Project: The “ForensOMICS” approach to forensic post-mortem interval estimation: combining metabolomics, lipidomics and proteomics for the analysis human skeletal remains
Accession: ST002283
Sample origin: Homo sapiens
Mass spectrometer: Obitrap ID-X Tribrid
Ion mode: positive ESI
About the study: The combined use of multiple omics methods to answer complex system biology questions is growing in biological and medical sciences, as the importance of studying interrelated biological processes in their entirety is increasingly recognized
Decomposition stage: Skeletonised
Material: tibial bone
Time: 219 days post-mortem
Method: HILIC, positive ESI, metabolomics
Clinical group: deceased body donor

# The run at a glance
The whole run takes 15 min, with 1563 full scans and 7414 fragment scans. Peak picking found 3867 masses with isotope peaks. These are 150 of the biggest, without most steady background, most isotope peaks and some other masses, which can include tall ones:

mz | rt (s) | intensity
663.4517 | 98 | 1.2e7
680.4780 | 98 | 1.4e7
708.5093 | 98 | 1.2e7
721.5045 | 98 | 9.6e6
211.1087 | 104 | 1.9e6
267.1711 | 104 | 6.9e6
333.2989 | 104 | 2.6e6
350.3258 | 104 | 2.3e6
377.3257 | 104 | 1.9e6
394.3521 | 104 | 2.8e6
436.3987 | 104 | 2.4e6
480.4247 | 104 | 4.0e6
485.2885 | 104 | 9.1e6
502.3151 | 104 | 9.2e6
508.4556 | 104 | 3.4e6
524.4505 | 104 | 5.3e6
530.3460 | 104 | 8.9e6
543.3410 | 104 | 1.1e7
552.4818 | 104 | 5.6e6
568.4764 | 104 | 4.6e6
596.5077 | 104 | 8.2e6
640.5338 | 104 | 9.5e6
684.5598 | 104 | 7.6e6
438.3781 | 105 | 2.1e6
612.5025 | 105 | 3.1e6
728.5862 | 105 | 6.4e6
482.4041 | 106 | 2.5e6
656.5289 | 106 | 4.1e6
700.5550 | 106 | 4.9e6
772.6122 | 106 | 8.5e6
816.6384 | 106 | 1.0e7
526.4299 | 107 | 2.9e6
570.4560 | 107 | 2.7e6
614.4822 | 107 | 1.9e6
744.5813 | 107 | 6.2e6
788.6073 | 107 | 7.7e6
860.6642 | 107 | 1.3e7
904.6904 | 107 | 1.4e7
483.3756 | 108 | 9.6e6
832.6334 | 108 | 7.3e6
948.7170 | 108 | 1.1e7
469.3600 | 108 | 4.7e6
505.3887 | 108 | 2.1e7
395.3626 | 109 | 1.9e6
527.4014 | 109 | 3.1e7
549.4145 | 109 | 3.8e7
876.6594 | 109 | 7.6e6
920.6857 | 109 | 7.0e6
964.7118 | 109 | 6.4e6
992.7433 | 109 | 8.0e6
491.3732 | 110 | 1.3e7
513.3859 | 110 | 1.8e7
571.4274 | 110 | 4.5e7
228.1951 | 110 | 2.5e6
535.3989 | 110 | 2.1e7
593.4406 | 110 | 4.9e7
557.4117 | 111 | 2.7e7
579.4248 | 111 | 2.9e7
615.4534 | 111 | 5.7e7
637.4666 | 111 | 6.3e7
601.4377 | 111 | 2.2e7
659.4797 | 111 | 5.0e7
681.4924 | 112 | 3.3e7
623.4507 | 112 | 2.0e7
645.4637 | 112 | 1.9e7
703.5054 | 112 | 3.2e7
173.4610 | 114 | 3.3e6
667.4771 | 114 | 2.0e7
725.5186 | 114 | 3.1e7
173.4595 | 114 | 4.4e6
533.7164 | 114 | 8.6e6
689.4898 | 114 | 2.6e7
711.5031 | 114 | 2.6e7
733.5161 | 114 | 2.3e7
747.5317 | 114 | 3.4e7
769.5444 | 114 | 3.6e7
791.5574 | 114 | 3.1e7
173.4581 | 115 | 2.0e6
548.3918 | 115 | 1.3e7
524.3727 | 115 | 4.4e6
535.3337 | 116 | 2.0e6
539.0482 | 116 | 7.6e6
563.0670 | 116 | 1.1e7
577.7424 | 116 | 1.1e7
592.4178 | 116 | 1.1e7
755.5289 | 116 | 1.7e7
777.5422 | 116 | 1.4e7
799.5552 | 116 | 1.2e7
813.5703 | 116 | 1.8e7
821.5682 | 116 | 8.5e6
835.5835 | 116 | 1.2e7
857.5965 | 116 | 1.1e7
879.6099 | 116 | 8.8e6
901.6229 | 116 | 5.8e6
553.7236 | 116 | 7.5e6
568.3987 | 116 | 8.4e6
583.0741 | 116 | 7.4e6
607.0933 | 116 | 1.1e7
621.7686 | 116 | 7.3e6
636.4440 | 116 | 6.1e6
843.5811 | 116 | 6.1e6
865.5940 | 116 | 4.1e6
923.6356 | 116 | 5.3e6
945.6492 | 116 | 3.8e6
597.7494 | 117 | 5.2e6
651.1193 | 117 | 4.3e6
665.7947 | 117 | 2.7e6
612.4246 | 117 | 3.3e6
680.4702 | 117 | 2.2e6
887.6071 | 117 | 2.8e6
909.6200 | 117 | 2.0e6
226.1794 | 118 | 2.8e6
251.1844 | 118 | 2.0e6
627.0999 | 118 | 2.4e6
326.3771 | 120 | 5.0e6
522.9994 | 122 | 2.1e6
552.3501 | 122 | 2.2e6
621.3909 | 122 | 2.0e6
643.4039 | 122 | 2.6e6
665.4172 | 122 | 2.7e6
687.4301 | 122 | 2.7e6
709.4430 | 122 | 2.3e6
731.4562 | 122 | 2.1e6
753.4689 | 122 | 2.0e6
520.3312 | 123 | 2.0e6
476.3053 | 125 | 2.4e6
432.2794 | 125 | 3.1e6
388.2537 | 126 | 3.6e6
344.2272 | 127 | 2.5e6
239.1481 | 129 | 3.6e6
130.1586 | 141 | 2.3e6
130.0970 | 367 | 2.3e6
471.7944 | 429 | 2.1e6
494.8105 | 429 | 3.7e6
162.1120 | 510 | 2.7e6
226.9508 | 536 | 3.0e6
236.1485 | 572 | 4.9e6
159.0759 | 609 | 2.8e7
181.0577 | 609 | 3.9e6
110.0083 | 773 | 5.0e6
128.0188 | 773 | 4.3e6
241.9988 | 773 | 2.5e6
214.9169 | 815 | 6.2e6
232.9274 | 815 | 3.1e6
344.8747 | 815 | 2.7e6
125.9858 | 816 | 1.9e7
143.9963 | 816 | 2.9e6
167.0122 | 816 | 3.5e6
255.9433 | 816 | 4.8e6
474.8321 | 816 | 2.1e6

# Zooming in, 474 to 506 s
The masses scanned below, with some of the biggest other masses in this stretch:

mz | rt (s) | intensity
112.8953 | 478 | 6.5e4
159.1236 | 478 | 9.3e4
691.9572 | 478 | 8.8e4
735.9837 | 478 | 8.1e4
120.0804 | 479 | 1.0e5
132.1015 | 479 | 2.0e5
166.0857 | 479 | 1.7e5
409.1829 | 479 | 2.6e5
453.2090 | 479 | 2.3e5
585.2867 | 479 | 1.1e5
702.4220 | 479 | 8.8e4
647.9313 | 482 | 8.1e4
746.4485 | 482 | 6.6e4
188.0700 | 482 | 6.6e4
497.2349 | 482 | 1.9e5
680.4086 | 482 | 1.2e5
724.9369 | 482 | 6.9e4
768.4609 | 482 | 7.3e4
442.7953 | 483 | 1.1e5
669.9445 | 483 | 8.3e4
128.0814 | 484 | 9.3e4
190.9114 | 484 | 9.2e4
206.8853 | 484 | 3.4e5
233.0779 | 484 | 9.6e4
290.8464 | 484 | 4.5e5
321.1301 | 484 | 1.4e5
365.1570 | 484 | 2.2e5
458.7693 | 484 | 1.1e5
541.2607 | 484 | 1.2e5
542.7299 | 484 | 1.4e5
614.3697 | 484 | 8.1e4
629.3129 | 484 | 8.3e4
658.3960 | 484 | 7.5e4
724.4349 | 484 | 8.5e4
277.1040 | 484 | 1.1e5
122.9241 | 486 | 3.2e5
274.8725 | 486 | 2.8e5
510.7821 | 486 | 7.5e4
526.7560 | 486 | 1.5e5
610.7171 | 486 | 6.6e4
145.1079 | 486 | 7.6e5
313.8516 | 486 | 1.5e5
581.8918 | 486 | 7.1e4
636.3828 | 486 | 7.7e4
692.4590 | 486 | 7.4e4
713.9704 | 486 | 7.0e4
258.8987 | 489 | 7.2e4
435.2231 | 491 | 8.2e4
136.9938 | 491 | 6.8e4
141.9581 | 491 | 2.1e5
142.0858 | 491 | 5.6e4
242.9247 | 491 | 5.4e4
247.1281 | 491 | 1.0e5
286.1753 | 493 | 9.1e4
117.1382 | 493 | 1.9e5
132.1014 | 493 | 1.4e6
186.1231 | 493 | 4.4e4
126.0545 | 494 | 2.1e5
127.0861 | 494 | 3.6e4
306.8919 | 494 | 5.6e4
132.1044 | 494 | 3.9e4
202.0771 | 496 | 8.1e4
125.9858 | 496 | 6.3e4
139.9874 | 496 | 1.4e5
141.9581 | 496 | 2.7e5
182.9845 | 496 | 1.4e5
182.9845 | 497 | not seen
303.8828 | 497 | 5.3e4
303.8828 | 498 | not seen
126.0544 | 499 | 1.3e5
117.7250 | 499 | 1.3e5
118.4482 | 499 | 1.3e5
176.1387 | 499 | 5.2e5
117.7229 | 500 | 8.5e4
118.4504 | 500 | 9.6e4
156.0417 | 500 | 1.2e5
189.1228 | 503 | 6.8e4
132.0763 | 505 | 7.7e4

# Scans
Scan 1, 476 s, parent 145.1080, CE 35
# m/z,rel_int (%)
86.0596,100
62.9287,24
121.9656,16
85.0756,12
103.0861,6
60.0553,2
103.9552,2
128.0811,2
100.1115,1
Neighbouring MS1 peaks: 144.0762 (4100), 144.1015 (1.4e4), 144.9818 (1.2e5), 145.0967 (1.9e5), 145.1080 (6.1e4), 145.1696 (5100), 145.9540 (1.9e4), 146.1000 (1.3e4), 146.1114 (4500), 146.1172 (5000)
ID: Tentatively 4-guanidinobutanamide, NC(=O)CCCN=C(N)N (C5H12N4O, [M+H]+). The spectrum may be mixed.
Peaks: m/z 85.0756 C4H9N2+; m/z 86.0596 C4H8NO+; m/z 103.0861 C4H11N2O+
Possible structures for C5H12N4O [M+H]+ (probability): 4-guanidinobutanamide, NC(=O)CCCN=C(N)N 68%; 4-(hydrazinylmethylideneamino)butanamide, NN=CNCCCC(N)=O 6%; 2-(4-nitrosobutyl)guanidine, NC(N)=NCCCCN=O 3%; not listed 23%

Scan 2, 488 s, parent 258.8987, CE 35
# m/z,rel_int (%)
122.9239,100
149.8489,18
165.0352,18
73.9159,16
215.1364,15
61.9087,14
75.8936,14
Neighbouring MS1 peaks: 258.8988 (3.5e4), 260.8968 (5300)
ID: Likely inorganic or metal-containing ion.

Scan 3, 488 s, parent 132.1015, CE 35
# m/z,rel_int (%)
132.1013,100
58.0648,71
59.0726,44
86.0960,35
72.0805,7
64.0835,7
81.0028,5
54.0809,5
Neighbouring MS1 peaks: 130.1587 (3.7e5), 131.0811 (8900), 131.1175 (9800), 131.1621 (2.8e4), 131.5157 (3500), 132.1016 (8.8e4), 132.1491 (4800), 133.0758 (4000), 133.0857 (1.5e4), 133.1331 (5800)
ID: The ion is C6H14NO2+.
Peaks: m/z 58.0648 C3H8N+; m/z 72.0805 C4H10N+; m/z 86.0960 C5H12N+; m/z 132.1013 C6H14NO2+ precursor
Possible structures for C6H13NO2 [M+H]+ (probability): Alanine betaine, CC(C(=O)[O-])[N+](C)(C)C 27%; not listed 73%

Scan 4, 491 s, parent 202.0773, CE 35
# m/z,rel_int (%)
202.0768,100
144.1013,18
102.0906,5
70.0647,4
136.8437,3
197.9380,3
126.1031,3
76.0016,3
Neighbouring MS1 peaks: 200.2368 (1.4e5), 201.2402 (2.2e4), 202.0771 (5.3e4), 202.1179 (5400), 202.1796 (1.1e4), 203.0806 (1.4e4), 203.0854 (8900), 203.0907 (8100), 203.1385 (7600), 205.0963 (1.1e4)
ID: No confident formula. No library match.

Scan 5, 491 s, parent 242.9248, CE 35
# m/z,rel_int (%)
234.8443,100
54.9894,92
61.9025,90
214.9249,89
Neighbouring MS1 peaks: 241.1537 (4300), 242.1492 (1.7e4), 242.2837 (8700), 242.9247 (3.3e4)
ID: Likely inorganic or metal-containing ion.

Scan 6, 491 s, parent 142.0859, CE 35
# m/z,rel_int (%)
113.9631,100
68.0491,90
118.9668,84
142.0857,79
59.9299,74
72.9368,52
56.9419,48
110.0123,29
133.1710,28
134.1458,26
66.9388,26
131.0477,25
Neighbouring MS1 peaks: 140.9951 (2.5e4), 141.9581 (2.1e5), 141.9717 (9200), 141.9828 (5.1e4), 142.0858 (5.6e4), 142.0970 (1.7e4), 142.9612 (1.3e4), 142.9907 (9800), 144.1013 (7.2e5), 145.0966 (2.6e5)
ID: The ion is C7H12NO2+. This scan alone may not settle the call. Some main peaks are unassigned, so the spectrum may be mixed. The spectrum may be mixed.

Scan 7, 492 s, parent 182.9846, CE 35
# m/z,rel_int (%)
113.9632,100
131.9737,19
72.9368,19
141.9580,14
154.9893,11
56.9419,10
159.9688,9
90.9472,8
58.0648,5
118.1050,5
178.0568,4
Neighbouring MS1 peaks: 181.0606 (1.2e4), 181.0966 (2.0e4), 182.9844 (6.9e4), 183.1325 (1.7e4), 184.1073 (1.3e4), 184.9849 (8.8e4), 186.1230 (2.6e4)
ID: Likely inorganic or metal-containing ion.

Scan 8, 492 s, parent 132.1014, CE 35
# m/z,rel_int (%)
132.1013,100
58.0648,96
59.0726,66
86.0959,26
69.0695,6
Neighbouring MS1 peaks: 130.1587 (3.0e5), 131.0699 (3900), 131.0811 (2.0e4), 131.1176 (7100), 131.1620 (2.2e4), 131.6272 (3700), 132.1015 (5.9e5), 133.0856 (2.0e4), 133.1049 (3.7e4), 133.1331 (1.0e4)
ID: The ion is C6H14NO2+.
Peaks: m/z 58.0648 C3H8N+; m/z 69.0695 C5H9+; m/z 86.0959 C5H12N+; m/z 132.1013 C6H14NO2+ precursor
Possible structures for C6H13NO2 [M+H]+ (probability): Alanine betaine, CC(C(=O)[O-])[N+](C)(C)C 27%; not listed 73%

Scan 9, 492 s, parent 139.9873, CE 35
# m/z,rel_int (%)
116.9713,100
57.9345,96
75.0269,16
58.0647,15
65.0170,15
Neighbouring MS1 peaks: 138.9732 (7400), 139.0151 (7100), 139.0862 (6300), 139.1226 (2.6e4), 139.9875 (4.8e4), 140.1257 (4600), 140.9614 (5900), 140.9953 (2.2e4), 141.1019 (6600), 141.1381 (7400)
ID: Likely inorganic or metal-containing ion. This scan alone may not settle the call.

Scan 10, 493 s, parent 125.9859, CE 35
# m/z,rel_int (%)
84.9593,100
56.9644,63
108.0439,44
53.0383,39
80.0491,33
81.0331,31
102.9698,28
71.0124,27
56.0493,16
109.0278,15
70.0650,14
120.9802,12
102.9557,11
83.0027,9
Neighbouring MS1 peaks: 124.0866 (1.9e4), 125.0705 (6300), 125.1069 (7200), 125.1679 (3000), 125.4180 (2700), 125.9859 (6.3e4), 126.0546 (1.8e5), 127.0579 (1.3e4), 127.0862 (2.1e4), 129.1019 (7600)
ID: No confident formula. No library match. The spectrum may be mixed.

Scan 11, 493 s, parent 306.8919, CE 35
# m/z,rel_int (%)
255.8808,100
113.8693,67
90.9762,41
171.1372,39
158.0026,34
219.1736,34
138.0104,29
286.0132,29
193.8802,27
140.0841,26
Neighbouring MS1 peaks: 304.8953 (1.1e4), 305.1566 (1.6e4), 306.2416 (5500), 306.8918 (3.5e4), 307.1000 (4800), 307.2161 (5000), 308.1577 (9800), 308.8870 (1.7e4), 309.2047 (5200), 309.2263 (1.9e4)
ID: Likely inorganic or metal-containing ion. This scan alone may not settle the call.

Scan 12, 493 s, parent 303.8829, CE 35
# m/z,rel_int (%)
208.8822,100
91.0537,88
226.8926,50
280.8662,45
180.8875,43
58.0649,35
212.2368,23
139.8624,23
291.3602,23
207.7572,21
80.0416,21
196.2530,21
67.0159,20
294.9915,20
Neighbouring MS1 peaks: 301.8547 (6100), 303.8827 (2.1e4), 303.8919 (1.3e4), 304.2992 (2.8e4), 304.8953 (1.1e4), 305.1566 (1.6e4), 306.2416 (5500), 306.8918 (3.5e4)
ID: Likely inorganic or metal-containing ion. The spectrum may be mixed.

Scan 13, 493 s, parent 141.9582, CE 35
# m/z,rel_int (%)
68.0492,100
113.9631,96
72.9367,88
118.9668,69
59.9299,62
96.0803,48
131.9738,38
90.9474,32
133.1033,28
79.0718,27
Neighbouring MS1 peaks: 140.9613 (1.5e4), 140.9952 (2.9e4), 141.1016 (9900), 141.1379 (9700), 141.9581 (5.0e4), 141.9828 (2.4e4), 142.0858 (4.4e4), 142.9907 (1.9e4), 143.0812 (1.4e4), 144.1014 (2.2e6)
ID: Likely inorganic or metal-containing ion. This scan alone may not settle the call. The spectrum may be mixed.

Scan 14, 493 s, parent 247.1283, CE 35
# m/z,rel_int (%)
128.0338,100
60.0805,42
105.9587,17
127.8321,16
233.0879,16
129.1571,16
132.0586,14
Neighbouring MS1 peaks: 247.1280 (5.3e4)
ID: Tentative composition C10H19N2O5+. This scan alone may not settle the call.
Peaks: m/z 60.0805 C3H10N+; m/z 128.0338 C5H6NO3+

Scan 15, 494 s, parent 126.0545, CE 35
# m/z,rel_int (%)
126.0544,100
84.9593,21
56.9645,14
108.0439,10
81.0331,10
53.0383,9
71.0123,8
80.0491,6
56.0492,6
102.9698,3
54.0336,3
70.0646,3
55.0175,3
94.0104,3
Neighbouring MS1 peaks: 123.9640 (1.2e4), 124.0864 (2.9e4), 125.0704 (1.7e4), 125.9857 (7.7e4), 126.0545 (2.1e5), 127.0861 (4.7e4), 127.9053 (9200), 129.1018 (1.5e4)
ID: Likely formula C6H7NO2 ([M+H]+, ion C6H8NO2+).
Peaks: m/z 53.0383 C4H5+; m/z 54.0336 C3H4N+; m/z 55.0175 C3H3O+; m/z 56.0492 C3H6N+; m/z 70.0646 C4H8N+; m/z 71.0123 C3H3O2+; m/z 80.0491 C5H6N+; m/z 81.0331 C5H5O+; m/z 108.0439 C6H6NO+; m/z 126.0544 C6H8NO2+ precursor
Possible structures for C6H7NO2 [M+H]+ (probability): 7-methyl-4H-1,4-oxazepin-5-one, CC1=CC(=O)NC=CO1 9%; 2-methyl-4H-1,4-oxazepin-5-one, CC1=CNC(=O)C=CO1 6%; Cc1occc(=O)c1N (in silico) 4%; 2-methyl-1,4-oxazepin-6-ol, CC1=CN=CC(O)=CO1 3%; Cc1c(N)occc1=O (in silico) 3%; not listed 75%

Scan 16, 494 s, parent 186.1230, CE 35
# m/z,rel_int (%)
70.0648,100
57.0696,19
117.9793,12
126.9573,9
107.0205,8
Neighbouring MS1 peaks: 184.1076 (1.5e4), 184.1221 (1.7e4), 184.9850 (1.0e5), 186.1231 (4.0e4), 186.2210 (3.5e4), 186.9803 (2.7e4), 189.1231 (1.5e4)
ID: Likely formula C8H15N3O2 ([M+H]+, ion C8H16N3O2+).
Peaks: m/z 57.0696 C4H9+; m/z 70.0648 C4H8N+

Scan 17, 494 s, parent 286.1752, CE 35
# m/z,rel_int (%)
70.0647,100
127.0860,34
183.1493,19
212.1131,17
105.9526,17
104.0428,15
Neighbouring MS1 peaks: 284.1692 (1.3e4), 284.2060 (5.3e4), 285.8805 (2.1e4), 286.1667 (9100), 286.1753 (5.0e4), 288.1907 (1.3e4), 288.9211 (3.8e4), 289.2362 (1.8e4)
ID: Tentative composition C13H24N3O4+.
Peaks: m/z 70.0647 C4H8N+; m/z 127.0860 C6H11N2O+
Possible structures for C13H23N3O4 [M+H]+ (probability): Gly-Pro-Leu, CC(C)CC(NC(=O)C1CCCN1C(=O)CN)C(=O)O 14%; not listed 86%

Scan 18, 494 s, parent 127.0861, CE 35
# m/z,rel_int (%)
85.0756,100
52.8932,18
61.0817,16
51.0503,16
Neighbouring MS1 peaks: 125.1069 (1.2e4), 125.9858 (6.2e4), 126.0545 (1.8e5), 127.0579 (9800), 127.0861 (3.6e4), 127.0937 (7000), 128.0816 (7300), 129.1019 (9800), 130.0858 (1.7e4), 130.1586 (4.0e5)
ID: Likely formula C6H10N2O ([M+H]+, ion C6H11N2O+).
Peaks: m/z 85.0756 C4H9N2+

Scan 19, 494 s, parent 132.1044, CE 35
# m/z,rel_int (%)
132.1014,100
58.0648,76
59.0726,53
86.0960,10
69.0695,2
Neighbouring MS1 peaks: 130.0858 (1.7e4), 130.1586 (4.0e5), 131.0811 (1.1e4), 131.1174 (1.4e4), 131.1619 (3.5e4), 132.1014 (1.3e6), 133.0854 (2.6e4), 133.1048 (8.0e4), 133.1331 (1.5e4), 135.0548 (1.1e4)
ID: Likely formula C6H13NO2 ([M+H]+, ion C6H14NO2+).
Peaks: m/z 58.0648 C3H8N+; m/z 86.0960 C5H12N+; m/z 132.1014 C6H14NO2+ precursor

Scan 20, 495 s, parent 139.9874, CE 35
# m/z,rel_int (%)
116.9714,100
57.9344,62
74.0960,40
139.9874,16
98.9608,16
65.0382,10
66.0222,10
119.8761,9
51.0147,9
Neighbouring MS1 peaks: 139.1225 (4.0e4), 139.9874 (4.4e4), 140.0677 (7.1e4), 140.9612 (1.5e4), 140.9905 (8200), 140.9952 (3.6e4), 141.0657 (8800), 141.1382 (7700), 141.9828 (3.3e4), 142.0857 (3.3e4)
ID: Likely inorganic or metal-containing ion. The spectrum may be mixed.

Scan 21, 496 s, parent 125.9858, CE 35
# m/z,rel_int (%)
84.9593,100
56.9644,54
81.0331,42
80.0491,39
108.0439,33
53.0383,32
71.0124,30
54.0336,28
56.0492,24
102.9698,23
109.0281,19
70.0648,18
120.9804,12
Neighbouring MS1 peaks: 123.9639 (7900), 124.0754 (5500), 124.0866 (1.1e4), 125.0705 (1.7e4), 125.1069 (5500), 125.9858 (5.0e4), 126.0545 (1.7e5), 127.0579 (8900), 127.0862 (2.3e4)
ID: No confident formula. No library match. The spectrum may be mixed.

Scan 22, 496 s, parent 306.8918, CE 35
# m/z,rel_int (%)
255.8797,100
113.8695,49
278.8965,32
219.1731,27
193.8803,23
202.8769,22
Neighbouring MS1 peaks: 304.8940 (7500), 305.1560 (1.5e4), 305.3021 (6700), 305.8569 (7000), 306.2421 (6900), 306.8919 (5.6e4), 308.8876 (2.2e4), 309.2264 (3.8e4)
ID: Likely inorganic or metal-containing ion. This scan alone may not settle the call.

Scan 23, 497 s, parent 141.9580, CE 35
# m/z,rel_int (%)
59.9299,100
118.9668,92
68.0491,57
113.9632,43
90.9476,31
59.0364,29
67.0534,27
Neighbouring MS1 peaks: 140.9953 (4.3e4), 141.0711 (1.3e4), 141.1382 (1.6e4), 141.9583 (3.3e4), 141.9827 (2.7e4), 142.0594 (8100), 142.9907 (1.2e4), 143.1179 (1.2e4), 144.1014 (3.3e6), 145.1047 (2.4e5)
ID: Likely inorganic or metal-containing ion. The spectrum may be mixed.

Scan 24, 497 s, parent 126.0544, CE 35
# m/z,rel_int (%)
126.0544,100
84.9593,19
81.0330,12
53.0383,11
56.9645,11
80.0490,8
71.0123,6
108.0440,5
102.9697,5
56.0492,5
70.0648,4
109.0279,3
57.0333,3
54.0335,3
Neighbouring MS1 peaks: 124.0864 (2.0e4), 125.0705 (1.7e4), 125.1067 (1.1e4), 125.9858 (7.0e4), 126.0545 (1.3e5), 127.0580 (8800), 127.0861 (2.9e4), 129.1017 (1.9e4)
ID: Likely formula C6H7NO2 ([M+H]+, ion C6H8NO2+).
Peaks: m/z 53.0383 C4H5+; m/z 54.0335 C3H4N+; m/z 56.0492 C3H6N+; m/z 57.0333 C3H5O+; m/z 70.0648 C4H8N+; m/z 71.0123 C3H3O2+; m/z 80.0490 C5H6N+; m/z 81.0330 C5H5O+; m/z 108.0440 C6H6NO+; m/z 109.0279 C6H5O2+; m/z 126.0544 C6H8NO2+ precursor
Possible structures for C6H7NO2 [M+H]+ (probability): 7-methyl-4H-1,4-oxazepin-5-one, CC1=CC(=O)NC=CO1 9%; 2-methyl-4H-1,4-oxazepin-5-one, CC1=CNC(=O)C=CO1 6%; Cc1occc(=O)c1N (in silico) 4%; 2-methyl-1,4-oxazepin-6-ol, CC1=CN=CC(O)=CO1 3%; Cc1c(N)occc1=O (in silico) 3%; not listed 75%

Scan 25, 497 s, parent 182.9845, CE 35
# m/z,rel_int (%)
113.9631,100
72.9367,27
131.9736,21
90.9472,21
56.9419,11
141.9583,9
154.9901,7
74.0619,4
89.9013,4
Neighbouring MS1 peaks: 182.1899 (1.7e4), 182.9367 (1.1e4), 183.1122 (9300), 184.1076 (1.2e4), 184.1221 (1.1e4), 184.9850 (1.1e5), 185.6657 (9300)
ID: Likely inorganic or metal-containing ion.

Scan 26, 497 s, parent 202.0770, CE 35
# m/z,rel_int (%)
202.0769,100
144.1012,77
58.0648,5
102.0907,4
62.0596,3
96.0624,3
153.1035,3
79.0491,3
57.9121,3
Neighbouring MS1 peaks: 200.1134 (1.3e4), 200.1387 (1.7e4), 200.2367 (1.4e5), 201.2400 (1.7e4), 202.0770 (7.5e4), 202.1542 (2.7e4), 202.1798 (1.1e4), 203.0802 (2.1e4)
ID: No confident formula. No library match.

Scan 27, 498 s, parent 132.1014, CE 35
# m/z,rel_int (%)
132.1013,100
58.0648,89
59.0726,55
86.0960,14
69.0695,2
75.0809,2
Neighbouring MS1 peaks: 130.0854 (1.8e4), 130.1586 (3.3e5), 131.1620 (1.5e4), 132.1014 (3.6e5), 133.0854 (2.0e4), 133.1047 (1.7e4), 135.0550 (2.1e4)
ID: The ion is C6H14NO2+.
Peaks: m/z 58.0648 C3H8N+; m/z 86.0960 C5H12N+; m/z 132.1013 C6H14NO2+ precursor
Possible structures for C6H13NO2 [M+H]+ (probability): Alanine betaine, CC(C(=O)[O-])[N+](C)(C)C 27%; not listed 73%

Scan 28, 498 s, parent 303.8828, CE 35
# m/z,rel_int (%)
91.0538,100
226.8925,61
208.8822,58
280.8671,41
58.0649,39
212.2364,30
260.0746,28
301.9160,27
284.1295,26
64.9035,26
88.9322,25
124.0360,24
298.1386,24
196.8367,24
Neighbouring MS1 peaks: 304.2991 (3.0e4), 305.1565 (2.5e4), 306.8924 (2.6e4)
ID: Likely inorganic or metal-containing ion. This scan alone may not settle the call.

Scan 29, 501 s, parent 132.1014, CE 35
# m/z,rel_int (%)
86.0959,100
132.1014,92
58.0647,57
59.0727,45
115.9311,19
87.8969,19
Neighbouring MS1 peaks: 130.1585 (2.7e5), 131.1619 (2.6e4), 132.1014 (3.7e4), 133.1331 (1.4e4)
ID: Likely formula C6H13NO2 ([M+H]+, ion C6H14NO2+). Likely class: Carboxylic acids and derivatives.
Peaks: m/z 58.0647 C3H8N+; m/z 86.0959 C5H12N+; m/z 132.1014 C6H14NO2+ precursor
Possible structures for C6H13NO2 [M+H]+ (probability): Isoleucine, CCC(C)C(N)C(=O)O 17%; not listed 83%

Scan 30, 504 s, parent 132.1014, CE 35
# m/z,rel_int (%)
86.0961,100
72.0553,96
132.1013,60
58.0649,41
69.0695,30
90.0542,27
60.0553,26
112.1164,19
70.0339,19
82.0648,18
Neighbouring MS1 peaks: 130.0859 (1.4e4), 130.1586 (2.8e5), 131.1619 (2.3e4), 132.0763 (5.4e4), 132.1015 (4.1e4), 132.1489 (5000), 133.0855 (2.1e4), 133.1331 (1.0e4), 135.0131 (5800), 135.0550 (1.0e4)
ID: Likely formula C6H13NO2 ([M+H]+, ion C6H14NO2+). Likely class: Carboxylic acids and derivatives.
Peaks: m/z 58.0649 C3H8N+; m/z 69.0695 C5H9+; m/z 82.0648 C5H8N+; m/z 86.0961 C5H12N+; m/z 90.0542 C3H8NO2+; m/z 132.1013 C6H14NO2+ precursor

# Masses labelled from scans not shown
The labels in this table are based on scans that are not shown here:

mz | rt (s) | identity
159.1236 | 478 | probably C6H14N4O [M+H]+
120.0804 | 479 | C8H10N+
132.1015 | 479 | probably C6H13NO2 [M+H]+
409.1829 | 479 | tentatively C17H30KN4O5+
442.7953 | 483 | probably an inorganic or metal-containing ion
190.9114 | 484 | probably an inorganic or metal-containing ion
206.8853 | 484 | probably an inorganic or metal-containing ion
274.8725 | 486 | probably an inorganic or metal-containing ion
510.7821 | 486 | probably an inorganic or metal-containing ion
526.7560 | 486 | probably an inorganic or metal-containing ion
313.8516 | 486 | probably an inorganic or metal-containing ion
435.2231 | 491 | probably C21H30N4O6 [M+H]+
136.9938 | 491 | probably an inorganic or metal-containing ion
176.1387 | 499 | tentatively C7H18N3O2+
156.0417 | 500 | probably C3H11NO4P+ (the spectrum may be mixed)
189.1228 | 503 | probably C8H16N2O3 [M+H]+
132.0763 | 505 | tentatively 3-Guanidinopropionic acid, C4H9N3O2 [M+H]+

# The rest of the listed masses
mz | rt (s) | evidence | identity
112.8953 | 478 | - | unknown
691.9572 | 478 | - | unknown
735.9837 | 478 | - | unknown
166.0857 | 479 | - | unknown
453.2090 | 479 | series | probably a PEG-type polymer or detergent, in a series 44.026 Da apart in neutral mass
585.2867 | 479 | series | probably a PEG-type polymer or detergent, in a series 44.026 Da apart in neutral mass
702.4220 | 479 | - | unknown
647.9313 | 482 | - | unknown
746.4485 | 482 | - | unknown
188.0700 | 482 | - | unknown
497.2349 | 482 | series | probably a PEG-type polymer or detergent, in a series 44.026 Da apart in neutral mass
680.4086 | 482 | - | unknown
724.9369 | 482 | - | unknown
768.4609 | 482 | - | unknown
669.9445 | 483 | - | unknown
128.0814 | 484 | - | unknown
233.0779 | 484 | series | probably a PEG-type polymer or detergent, in a series 44.026 Da apart in neutral mass
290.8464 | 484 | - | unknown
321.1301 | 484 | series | probably a PEG-type polymer or detergent, in a series 44.026 Da apart in neutral mass
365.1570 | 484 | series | probably a PEG-type polymer or detergent, in a series 44.026 Da apart in neutral mass
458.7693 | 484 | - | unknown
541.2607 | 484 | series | probably a PEG-type polymer or detergent, in a series 44.026 Da apart in neutral mass
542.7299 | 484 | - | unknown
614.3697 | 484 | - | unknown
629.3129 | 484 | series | probably a PEG-type polymer or detergent, in a series 44.026 Da apart in neutral mass
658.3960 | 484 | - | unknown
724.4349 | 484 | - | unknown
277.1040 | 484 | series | probably a PEG-type polymer or detergent, in a series 44.026 Da apart in neutral mass
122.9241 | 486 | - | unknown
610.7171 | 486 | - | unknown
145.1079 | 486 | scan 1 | tentatively 4-guanidinobutanamide, C5H12N4O [M+H]+ (the spectrum may be mixed)
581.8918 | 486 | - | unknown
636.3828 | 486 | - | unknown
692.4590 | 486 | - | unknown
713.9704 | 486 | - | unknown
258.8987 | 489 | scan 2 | probably an inorganic or metal-containing ion
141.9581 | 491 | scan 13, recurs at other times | probably an inorganic or metal-containing ion (perhaps background, or a peak's tail)
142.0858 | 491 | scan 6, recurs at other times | probably C7H12NO2+ (the spectrum may be mixed) (perhaps background, or a peak's tail)
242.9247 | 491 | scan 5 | probably an inorganic or metal-containing ion
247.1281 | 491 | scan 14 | tentatively C10H19N2O5+
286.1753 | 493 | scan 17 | tentatively C13H24N3O4+
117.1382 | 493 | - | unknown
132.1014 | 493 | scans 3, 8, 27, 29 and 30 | probably C6H13NO2 [M+H]+
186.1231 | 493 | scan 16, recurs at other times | probably C8H15N3O2 [M+H]+ (perhaps background, or a peak's tail)
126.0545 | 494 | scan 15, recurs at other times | probably C6H7NO2 [M+H]+ (perhaps background, or a peak's tail)
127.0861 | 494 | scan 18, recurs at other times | probably C6H10N2O [M+H]+ (perhaps background, or a peak's tail)
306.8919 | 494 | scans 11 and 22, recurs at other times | probably an inorganic or metal-containing ion (perhaps background, or a peak's tail)
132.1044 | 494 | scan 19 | probably C6H13NO2 [M+H]+
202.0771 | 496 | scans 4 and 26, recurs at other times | unknown (perhaps background, or a peak's tail)
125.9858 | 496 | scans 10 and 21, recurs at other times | unknown (perhaps background, or a peak's tail)
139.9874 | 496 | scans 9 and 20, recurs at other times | probably an inorganic or metal-containing ion (perhaps background, or a peak's tail)
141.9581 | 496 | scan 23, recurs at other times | probably an inorganic or metal-containing ion (perhaps background, or a peak's tail)
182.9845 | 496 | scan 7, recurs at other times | probably an inorganic or metal-containing ion (perhaps background, or a peak's tail)
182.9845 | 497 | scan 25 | probably an inorganic or metal-containing ion (not in the survey scan, so doubtful)
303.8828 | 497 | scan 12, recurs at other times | probably an inorganic or metal-containing ion (perhaps background, or a peak's tail)
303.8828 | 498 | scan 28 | probably an inorganic or metal-containing ion (not in the survey scan, so doubtful)
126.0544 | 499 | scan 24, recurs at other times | probably C6H7NO2 [M+H]+ (perhaps background, or a peak's tail)
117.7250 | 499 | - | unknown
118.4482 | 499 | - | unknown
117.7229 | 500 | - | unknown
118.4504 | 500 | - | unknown